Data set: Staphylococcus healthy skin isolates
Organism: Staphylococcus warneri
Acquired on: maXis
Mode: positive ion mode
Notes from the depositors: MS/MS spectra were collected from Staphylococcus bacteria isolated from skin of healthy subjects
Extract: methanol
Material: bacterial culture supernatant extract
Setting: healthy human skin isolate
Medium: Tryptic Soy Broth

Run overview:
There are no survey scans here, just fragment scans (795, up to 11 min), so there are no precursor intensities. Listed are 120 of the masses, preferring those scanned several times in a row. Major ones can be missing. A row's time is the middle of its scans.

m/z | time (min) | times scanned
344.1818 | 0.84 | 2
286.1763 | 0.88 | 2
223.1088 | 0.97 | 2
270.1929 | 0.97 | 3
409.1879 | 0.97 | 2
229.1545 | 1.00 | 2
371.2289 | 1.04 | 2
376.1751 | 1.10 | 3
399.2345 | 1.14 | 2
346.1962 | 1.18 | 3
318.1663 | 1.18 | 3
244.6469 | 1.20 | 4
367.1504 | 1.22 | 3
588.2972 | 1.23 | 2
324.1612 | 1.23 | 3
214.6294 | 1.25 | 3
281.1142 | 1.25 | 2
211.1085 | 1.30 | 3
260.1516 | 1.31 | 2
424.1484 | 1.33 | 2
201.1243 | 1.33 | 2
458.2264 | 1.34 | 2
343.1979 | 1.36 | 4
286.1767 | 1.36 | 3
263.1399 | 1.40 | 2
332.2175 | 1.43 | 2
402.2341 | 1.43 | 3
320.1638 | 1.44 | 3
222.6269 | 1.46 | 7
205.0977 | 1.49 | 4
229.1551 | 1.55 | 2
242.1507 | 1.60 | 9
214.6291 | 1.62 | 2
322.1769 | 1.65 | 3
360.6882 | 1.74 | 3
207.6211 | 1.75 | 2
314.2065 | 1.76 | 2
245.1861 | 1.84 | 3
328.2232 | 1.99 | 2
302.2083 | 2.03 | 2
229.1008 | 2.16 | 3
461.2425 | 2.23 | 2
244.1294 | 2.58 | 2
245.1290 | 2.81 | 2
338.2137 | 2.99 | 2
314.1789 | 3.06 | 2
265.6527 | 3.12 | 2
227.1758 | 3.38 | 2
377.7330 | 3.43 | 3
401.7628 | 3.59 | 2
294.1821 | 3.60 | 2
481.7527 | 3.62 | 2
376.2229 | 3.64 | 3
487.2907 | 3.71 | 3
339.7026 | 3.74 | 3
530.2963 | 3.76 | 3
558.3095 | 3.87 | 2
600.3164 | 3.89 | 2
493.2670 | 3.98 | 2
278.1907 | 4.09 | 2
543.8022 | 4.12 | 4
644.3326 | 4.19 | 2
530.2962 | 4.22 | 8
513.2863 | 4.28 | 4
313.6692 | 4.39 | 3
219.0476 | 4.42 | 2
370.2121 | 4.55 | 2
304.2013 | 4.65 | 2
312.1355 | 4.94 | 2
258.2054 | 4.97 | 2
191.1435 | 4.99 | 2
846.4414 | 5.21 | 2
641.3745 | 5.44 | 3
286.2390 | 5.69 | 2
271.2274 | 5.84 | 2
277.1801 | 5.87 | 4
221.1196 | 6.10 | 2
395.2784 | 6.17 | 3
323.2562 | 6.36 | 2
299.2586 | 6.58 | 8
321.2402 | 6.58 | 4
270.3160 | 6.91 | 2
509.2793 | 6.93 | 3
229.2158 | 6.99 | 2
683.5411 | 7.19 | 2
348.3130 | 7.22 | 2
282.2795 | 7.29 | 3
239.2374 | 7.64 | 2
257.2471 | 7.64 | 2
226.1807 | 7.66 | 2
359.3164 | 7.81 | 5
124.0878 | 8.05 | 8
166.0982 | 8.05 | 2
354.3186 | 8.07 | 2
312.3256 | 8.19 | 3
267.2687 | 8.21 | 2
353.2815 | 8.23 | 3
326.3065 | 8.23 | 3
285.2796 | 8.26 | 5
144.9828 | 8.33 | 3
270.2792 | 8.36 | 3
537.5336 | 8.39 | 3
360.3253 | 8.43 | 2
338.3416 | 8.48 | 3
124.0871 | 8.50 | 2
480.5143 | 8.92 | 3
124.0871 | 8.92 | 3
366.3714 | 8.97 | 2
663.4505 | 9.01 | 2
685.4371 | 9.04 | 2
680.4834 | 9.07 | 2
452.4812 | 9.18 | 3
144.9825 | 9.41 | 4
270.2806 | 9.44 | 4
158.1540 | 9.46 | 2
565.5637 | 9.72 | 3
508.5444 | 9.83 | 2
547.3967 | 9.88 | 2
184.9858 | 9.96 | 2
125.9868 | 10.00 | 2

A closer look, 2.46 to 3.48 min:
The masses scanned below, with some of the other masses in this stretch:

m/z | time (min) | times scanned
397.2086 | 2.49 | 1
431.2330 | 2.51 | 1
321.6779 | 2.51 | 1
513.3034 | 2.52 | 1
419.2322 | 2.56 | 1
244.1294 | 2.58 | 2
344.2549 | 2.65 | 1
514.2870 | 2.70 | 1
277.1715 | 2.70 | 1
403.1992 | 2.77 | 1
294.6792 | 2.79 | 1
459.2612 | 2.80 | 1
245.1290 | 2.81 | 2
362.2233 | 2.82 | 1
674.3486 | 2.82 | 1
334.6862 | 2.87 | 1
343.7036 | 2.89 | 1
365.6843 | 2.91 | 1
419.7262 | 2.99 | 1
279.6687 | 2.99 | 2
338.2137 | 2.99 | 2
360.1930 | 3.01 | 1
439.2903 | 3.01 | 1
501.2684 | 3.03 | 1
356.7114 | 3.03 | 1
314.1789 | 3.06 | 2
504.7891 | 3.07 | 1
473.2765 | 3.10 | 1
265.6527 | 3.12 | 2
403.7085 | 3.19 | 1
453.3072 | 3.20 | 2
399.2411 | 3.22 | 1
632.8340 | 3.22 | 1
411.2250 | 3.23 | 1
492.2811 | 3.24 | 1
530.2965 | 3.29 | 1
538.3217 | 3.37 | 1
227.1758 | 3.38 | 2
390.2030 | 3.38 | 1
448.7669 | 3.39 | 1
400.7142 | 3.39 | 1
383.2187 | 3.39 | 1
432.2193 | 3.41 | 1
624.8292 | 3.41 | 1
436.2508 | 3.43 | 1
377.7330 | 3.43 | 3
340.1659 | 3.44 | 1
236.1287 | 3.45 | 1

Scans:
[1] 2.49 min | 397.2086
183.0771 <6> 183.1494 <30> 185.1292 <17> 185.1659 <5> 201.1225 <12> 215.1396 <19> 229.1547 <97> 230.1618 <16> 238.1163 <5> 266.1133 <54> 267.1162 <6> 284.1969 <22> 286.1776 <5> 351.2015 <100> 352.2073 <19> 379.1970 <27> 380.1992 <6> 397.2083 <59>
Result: C18H29N4O6+; most likely C18H28N4O6 as [M+H]+. No structure assigned. (p = 0.92). Class: Polypeptides.
Annotated peaks:
  183.0771 = C8H11N2O3+
  183.1494 = C10H19N2O+
  185.1292 = C9H17N2O2+
  185.1659 = C10H21N2O+
  201.1225 = C9H17N2O3+
  215.1396 = C10H19N2O3+
  229.1547 = C11H21N2O3+
  238.1163 = C11H16N3O3+
  266.1133 = C12H16N3O4+
  284.1969 = C14H26N3O3+
  286.1776 = C13H24N3O4+
  351.2015 = C17H27N4O4+
  379.1970 = C18H27N4O5+
  397.2083 = C18H29N4O6+ (precursor)
Candidates for C18H28N4O6 [M+H]+, with the chance of each:
  CCC(C)C(NC(=O)C1CCCN1C(=O)CNC(=O)C1CCC(=O)N1)C(=O)O (in silico) (0.18)
  CC(C)CC(NC(=O)C1CCCN1C(=O)CNC(=O)C1CCC(=O)N1)C(=O)O (in silico) (0.05)
  other (0.77)

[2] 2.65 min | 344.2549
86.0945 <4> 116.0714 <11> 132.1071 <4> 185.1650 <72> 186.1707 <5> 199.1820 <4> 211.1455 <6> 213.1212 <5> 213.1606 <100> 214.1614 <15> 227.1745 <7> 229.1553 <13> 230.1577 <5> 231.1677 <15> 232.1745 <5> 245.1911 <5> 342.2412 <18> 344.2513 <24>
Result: Tentatively Ile-Val-Leu, CCC(C)C(N)C(=O)NC(C(=O)NC(CC(C)C)C(=O)O)C(C)C or a related isomer (C17H33N3O4, [M+H]+). (p = 0.50).
Annotated peaks:
  116.0714 = C5H10NO2+
  185.1650 = C10H21N2O+
  213.1212 = C10H17N2O3+
  213.1606 = C11H21N2O2+
  227.1745 = C12H23N2O2+
  229.1553 = C11H21N2O3+
  231.1677 = C11H23N2O3+
  344.2513 = C17H34N3O4+ (precursor)

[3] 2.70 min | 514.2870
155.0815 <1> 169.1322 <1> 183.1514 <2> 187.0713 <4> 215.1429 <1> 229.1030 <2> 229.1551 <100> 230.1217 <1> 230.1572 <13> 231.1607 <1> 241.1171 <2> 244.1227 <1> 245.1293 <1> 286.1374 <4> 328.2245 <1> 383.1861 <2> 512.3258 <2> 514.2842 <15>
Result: C23H40N5O8+; most likely C23H39N5O8 as [M+H]+. No structure assigned. (p = 0.93).
Annotated peaks:
  187.0713 = C7H11N2O4+
  229.1551 = C11H21N2O3+
  514.2842 = C23H40N5O8+ (precursor)

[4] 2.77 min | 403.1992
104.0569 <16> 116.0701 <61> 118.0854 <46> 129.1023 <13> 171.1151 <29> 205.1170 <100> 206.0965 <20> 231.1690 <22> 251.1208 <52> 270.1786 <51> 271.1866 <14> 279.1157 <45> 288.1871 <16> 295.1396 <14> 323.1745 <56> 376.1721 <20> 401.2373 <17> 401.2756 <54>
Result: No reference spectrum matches. No confident formula. By mass alone: 118.0854 C5H12NO2+, 116.0701 C5H10NO2+.

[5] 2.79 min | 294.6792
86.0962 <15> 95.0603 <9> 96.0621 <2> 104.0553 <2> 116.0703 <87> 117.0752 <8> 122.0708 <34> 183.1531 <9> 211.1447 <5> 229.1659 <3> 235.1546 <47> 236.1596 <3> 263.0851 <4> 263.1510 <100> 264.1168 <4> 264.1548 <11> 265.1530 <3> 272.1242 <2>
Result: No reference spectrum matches. No confident formula. By mass alone: 86.0962 C5H12N+. Often a marker: 86.0962 (leucine or isoleucine immonium); isomers are possible.

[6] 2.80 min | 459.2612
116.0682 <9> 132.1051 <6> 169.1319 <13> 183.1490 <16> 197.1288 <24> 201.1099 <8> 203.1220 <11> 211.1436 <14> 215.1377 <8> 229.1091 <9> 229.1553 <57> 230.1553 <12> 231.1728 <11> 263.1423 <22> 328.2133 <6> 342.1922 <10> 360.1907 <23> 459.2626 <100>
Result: Tentative composition C21H39N4O5S+. (p = 0.56).
Annotated peaks:
  169.1319 = C9H17N2O+
  183.1490 = C10H19N2O+
  197.1288 = C10H17N2O2+
  203.1220 = C9H19N2OS+
  211.1436 = C11H19N2O2+
  215.1377 = C10H19N2O3+
  229.1553 = C11H21N2O3+
  231.1728 = C16H23O+
  328.2133 = C17H30NO5+
  360.1907 = C16H30N3O4S+
  459.2626 = C21H39N4O5S+ (precursor)

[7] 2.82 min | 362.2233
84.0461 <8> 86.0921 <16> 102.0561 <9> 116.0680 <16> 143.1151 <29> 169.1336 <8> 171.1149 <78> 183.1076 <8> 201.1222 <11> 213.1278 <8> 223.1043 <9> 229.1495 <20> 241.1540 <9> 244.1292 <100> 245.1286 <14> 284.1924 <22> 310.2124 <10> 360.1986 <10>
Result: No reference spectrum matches. No confident formula. By mass alone: 102.0561 C4H8NO2+, 84.0461 C4H6NO+.

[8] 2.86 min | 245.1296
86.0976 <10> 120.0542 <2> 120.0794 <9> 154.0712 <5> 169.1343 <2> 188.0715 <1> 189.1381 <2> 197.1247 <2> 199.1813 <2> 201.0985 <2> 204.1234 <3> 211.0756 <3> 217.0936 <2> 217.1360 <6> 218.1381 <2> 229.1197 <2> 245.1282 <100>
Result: Tentatively cyclo(L-Phe-D-Pro), O=C1NC(Cc2ccccc2)C(=O)N2CCCC12 or a related isomer (C14H16N2O2, [M+H]+).

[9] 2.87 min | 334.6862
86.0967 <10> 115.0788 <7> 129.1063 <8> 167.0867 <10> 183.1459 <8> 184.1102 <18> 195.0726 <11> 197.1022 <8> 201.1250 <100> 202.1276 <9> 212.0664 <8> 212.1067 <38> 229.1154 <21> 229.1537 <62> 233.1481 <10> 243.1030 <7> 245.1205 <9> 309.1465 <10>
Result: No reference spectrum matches. No confident formula. By mass alone: 86.0967 C5H12N+.

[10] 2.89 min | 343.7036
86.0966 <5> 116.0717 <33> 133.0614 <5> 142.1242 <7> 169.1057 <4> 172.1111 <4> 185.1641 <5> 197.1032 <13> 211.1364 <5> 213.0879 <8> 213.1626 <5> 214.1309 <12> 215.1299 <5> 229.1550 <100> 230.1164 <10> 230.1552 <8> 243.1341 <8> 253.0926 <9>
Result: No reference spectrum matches. No confident formula. By mass alone: 142.1242 C8H16NO+, 116.0717 C5H10NO2+.

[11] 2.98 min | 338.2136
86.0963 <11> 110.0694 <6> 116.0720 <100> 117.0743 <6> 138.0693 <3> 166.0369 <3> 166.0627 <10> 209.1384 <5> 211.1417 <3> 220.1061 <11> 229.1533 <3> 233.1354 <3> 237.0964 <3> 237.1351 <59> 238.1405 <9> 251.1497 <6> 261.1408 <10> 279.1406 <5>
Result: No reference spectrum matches. No confident formula. By mass alone: 116.0720 C5H10NO2+, 86.0963 C5H12N+.

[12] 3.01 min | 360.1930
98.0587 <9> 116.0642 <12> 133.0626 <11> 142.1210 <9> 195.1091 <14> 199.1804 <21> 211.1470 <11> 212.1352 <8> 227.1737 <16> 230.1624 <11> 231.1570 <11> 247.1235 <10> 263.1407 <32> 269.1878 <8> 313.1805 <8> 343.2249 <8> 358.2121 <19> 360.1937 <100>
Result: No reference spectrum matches. No confident formula.

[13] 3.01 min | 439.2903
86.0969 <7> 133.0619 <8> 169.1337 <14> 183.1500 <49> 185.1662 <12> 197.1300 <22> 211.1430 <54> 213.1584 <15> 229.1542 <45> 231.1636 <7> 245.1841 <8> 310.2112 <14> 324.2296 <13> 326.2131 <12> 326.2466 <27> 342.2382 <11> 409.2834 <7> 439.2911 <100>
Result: C22H39N4O5+; most likely C22H38N4O5 as [M+H]+. No structure assigned. (p = 0.93). Class: Polypeptides. A better scan would help confirm this.
Annotated peaks:
  86.0969 = C5H12N+
  133.0619 = C4H9N2O3+
  169.1337 = C9H17N2O+
  183.1500 = C10H19N2O+
  185.1662 = C10H21N2O+
  211.1430 = C11H19N2O2+
  213.1584 = C11H21N2O2+
  229.1542 = C11H21N2O3+
  245.1841 = C12H25N2O3+
  310.2112 = C16H28N3O3+
  324.2296 = C17H30N3O3+
  326.2131 = C21H28NO2+
  342.2382 = C17H32N3O4+
  409.2834 = C21H37N4O4+
  439.2911 = C22H39N4O5+ (precursor)
Candidates for C22H38N4O5 [M+H]+, with the chance of each:
  CCC(C)C(N)C(=O)N1CCCC1C(=O)NC(CC(C)C)C(=O)N1CCCC1C(=O)O (in silico) (0.06)
  CC(C)CC(N)C(=O)N1CCCC1C(=O)NC(CC(C)C)C(=O)N1CCCC1C(=O)O (in silico) (0.06)
  CCC(C)C(NC(=O)C1CCCN1C(=O)C(N)CC(C)C)C(=O)N1CCCC1C(=O)O (in silico) (0.04)
  other (0.84)

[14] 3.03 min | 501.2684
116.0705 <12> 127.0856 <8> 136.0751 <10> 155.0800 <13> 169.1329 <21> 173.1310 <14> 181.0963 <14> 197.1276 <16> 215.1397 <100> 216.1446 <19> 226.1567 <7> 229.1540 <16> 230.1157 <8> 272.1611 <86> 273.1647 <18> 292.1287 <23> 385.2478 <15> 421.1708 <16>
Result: Tentative composition C21H37N6O8+. A better scan would help confirm this. (p = 0.71).
Annotated peaks:
  116.0705 = C5H10NO2+
  127.0856 = C6H11N2O+
  136.0751 = C8H10NO+
  169.1329 = C9H17N2O+
  173.1310 = C13H17+
  181.0963 = C9H13N2O2+
  197.1276 = C10H17N2O2+
  215.1397 = C10H19N2O3+
  229.1540 = C11H21N2O3+
  292.1287 = C14H18N3O4+
  385.2478 = C18H33N4O5+

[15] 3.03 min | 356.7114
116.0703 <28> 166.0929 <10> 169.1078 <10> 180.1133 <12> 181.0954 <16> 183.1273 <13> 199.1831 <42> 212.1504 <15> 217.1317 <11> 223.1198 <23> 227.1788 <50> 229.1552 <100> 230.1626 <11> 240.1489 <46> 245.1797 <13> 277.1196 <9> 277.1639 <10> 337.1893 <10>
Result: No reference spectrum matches. No confident formula. By mass alone: 116.0703 C5H10NO2+.

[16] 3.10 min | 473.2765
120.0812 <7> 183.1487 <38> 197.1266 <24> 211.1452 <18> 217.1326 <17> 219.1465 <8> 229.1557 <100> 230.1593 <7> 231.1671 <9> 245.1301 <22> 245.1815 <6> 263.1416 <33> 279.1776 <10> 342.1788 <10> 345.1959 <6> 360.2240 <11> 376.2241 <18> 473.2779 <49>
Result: C25H37N4O5+; most likely C25H36N4O5 as [M+H]+. No structure assigned. A better scan would help confirm this. (p = 0.88).
Annotated peaks:
  120.0812 = C8H10N+
  183.1487 = C10H19N2O+
  197.1266 = C10H17N2O2+
  211.1452 = C11H19N2O2+
  217.1326 = C13H17N2O+
  342.1788 = C19H24N3O3+
  345.1959 = C23H25N2O+
  360.2240 = C20H30N3O3+
  376.2241 = C20H30N3O4+
  473.2779 = C25H37N4O5+ (precursor)
Candidates for C25H36N4O5 [M+H]+, with the chance of each:
  CCC(C)C(NC(=O)C1CCCN1C(=O)C(Cc1ccccc1)NC(=O)C1CCCN1)C(=O)O (in silico) (0.15)
  CC(C)CC(NC(=O)C1CCCN1C(=O)C(Cc1ccccc1)NC(=O)C1CCCN1)C(=O)O (in silico) (0.03)
  other (0.82)

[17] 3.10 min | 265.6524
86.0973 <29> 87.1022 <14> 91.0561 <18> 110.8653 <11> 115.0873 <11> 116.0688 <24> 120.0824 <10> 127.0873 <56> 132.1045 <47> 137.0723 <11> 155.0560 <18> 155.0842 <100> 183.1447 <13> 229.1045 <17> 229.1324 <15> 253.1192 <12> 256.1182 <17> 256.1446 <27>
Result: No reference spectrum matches. No confident formula.

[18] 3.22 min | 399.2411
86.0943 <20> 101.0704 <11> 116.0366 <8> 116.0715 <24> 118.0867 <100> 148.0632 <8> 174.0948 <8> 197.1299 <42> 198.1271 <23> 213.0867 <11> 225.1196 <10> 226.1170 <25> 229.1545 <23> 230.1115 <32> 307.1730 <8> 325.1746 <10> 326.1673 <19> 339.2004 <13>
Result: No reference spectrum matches. No confident formula. By mass alone: 118.0867 C5H12NO2+, 116.0715 C5H10NO2+, 101.0704 C4H9N2O+.

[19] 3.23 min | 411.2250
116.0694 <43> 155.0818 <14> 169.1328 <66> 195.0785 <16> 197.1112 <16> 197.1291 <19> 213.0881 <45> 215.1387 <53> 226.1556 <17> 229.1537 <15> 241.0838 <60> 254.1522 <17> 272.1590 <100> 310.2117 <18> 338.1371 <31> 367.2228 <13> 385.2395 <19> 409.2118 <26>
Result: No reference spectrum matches. No confident formula. By mass alone: 116.0694 C5H10NO2+.

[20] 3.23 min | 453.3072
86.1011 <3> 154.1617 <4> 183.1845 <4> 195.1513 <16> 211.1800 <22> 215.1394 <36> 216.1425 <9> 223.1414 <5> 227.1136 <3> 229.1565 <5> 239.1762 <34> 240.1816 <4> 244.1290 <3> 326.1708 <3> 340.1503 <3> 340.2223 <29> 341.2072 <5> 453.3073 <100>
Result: Tentative composition C23H41N4O5+. (p = 0.81).
Annotated peaks:
  183.1845 = C11H23N2+
  211.1800 = C12H23N2O+
  215.1394 = C10H19N2O3+
  227.1136 = C9H15N4O3+
  244.1290 = C10H18N3O4+
  326.1708 = C15H24N3O5+
  340.2223 = C17H30N3O4+
  453.3073 = C23H41N4O5+ (precursor)

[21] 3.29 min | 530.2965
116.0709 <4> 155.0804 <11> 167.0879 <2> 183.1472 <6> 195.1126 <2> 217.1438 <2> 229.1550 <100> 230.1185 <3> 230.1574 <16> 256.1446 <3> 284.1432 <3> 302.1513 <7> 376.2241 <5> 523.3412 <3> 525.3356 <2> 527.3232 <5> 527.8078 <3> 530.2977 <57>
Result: C27H40N5O6+; most likely C27H39N5O6 as [M+H]+. No structure assigned. (p = 0.95). Class: Polypeptides.
Annotated peaks:
  155.0804 = C7H11N2O2+
  229.1550 = C11H21N2O3+
  302.1513 = C16H20N3O3+
  530.2977 = C27H40N5O6+ (precursor)
Candidates for C27H39N5O6 [M+H]+, with the chance of each:
  CCC(C)C(NC(=O)C1CCCN1C(=O)C(Cc1ccccc1)NC(=O)C1CCCN1C(=O)CN)C(=O)O (0.45)
  CC(C)CC(NC(=O)C1CCCN1C(=O)C(Cc1ccccc1)NC(=O)C1CCCN1C(=O)CN)C(=O)O (0.14)
  other (0.41)

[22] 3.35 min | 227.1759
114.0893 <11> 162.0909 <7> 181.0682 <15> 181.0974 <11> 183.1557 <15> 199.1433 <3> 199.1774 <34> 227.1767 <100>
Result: Composition C12H23N2O2+; not identified further. A better scan would help confirm this.

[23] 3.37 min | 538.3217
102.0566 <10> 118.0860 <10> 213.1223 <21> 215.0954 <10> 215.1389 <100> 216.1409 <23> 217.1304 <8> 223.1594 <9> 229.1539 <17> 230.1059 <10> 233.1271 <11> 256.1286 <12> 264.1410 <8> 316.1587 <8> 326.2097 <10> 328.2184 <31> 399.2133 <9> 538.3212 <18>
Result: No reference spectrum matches. No confident formula. By mass alone: 118.0860 C5H12NO2+, 102.0566 C4H8NO2+.

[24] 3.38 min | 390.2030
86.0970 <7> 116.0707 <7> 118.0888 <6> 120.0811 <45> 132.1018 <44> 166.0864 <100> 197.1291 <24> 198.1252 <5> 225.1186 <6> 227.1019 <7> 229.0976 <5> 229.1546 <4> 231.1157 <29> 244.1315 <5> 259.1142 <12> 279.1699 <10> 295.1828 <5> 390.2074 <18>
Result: Tentative composition C20H28N3O5+. (p = 0.53).
Annotated peaks:
  86.0970 = C5H12N+
  116.0707 = C5H10NO2+
  120.0811 = C8H10N+
  132.1018 = C6H14NO2+
  166.0864 = C9H12NO2+
  197.1291 = C10H17N2O2+
  227.1019 = C10H15N2O4+
  229.0976 = C13H13N2O2+
  229.1546 = C11H21N2O3+
  231.1157 = C18H15+
  259.1142 = C19H15O+
  279.1699 = C15H23N2O3+
  295.1828 = C19H23N2O+

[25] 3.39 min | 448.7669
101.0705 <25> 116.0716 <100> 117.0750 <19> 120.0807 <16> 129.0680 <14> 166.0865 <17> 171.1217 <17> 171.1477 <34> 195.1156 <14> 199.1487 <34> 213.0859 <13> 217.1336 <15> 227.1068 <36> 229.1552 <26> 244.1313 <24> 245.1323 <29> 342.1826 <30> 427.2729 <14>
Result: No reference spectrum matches. No confident formula. By mass alone: 116.0716 C5H10NO2+, 101.0705 C4H9N2O+.

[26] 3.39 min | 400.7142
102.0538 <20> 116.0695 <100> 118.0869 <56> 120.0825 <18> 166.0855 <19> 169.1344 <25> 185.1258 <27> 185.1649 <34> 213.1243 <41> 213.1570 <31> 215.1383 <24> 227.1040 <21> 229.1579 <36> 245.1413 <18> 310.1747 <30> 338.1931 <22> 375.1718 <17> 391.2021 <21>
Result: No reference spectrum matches. No confident formula. By mass alone: 118.0869 C5H12NO2+, 116.0695 C5H10NO2+, 102.0538 C4H8NO2+.

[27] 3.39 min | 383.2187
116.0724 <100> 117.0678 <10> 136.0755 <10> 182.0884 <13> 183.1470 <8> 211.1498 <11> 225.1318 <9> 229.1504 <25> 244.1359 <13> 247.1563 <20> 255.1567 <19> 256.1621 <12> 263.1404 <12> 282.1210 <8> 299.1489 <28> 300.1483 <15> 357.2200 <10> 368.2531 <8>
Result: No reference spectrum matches. No confident formula. By mass alone: 116.0724 C5H10NO2+.

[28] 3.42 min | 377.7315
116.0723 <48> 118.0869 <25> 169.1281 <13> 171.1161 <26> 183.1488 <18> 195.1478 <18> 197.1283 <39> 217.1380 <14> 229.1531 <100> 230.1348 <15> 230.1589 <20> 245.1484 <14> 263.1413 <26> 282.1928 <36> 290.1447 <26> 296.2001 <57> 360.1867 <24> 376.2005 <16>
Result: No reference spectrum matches. No confident formula. By mass alone: 118.0869 C5H12NO2+, 116.0723 C5H10NO2+.

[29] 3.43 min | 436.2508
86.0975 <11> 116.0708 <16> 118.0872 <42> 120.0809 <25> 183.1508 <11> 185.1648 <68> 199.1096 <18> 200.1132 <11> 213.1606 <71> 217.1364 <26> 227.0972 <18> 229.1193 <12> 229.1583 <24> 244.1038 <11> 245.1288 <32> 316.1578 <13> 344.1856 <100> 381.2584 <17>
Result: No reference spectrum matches. No confident formula. By mass alone: 118.0872 C5H12NO2+, 116.0708 C5H10NO2+, 86.0975 C5H12N+.

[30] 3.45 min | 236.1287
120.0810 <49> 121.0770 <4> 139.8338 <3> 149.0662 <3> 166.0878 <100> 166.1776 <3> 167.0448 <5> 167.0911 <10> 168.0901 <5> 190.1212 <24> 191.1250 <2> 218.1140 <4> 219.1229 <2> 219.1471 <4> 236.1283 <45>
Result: Tentative composition C13H18NO3+. (p = 0.81).
Annotated peaks:
  120.0810 = C8H10N+
  166.0878 = C9H12NO2+
  190.1212 = C12H16NO+
  236.1283 = C13H18NO3+ (precursor)
Candidates for C13H17NO3 [M+H]+, with the chance of each:
  2-(2-methylpropanoylamino)-3-phenylpropanoic acid, CC(C)C(=O)NC(Cc1ccccc1)C(=O)O (0.29)
  Phe-C4:0, CCCC(=O)NC(Cc1ccccc1)C(=O)O (0.16)
  other (0.55)

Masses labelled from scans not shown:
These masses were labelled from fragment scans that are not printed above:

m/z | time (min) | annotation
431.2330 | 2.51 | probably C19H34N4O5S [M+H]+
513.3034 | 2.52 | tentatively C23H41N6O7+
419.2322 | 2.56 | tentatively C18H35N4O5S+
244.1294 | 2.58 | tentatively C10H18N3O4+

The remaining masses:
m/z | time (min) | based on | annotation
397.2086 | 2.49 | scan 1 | probably C18H28N4O6 [M+H]+
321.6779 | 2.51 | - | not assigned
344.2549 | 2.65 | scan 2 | tentatively Ile-Val-Leu or an isomer, C17H33N3O4 [M+H]+
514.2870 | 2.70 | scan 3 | probably C23H39N5O8 [M+H]+
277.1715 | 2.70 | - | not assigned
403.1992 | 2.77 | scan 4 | not assigned
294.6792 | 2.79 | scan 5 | not assigned
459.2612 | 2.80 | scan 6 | tentatively C21H39N4O5S+
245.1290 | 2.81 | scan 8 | tentatively cyclo(L-Phe-D-Pro) or an isomer, C14H16N2O2 [M+H]+
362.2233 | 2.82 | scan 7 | not assigned
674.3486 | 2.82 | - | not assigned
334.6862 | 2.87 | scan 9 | not assigned
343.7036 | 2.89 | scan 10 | not assigned
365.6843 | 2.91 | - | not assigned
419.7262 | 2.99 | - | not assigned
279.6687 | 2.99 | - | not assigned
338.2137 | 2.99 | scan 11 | not assigned
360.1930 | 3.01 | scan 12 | not assigned
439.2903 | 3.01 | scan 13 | probably C22H38N4O5 [M+H]+
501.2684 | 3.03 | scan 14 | tentatively C21H37N6O8+
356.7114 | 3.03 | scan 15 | not assigned
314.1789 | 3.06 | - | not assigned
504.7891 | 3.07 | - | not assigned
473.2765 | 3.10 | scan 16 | probably C25H36N4O5 [M+H]+
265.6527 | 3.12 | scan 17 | not assigned
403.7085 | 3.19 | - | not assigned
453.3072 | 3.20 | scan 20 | tentatively C23H41N4O5+
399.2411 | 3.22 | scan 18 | not assigned
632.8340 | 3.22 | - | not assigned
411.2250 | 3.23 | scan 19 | not assigned
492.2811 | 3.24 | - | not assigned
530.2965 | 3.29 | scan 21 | probably C27H39N5O6 [M+H]+
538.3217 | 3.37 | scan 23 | not assigned
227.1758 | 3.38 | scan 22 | probably C12H23N2O2+
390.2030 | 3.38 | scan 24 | tentatively C20H28N3O5+
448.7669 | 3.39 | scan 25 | not assigned
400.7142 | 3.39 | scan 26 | not assigned
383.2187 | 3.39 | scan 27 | not assigned
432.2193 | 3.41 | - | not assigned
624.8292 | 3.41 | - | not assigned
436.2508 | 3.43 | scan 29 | not assigned
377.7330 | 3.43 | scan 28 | not assigned
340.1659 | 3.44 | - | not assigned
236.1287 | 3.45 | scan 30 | tentatively C13H18NO3+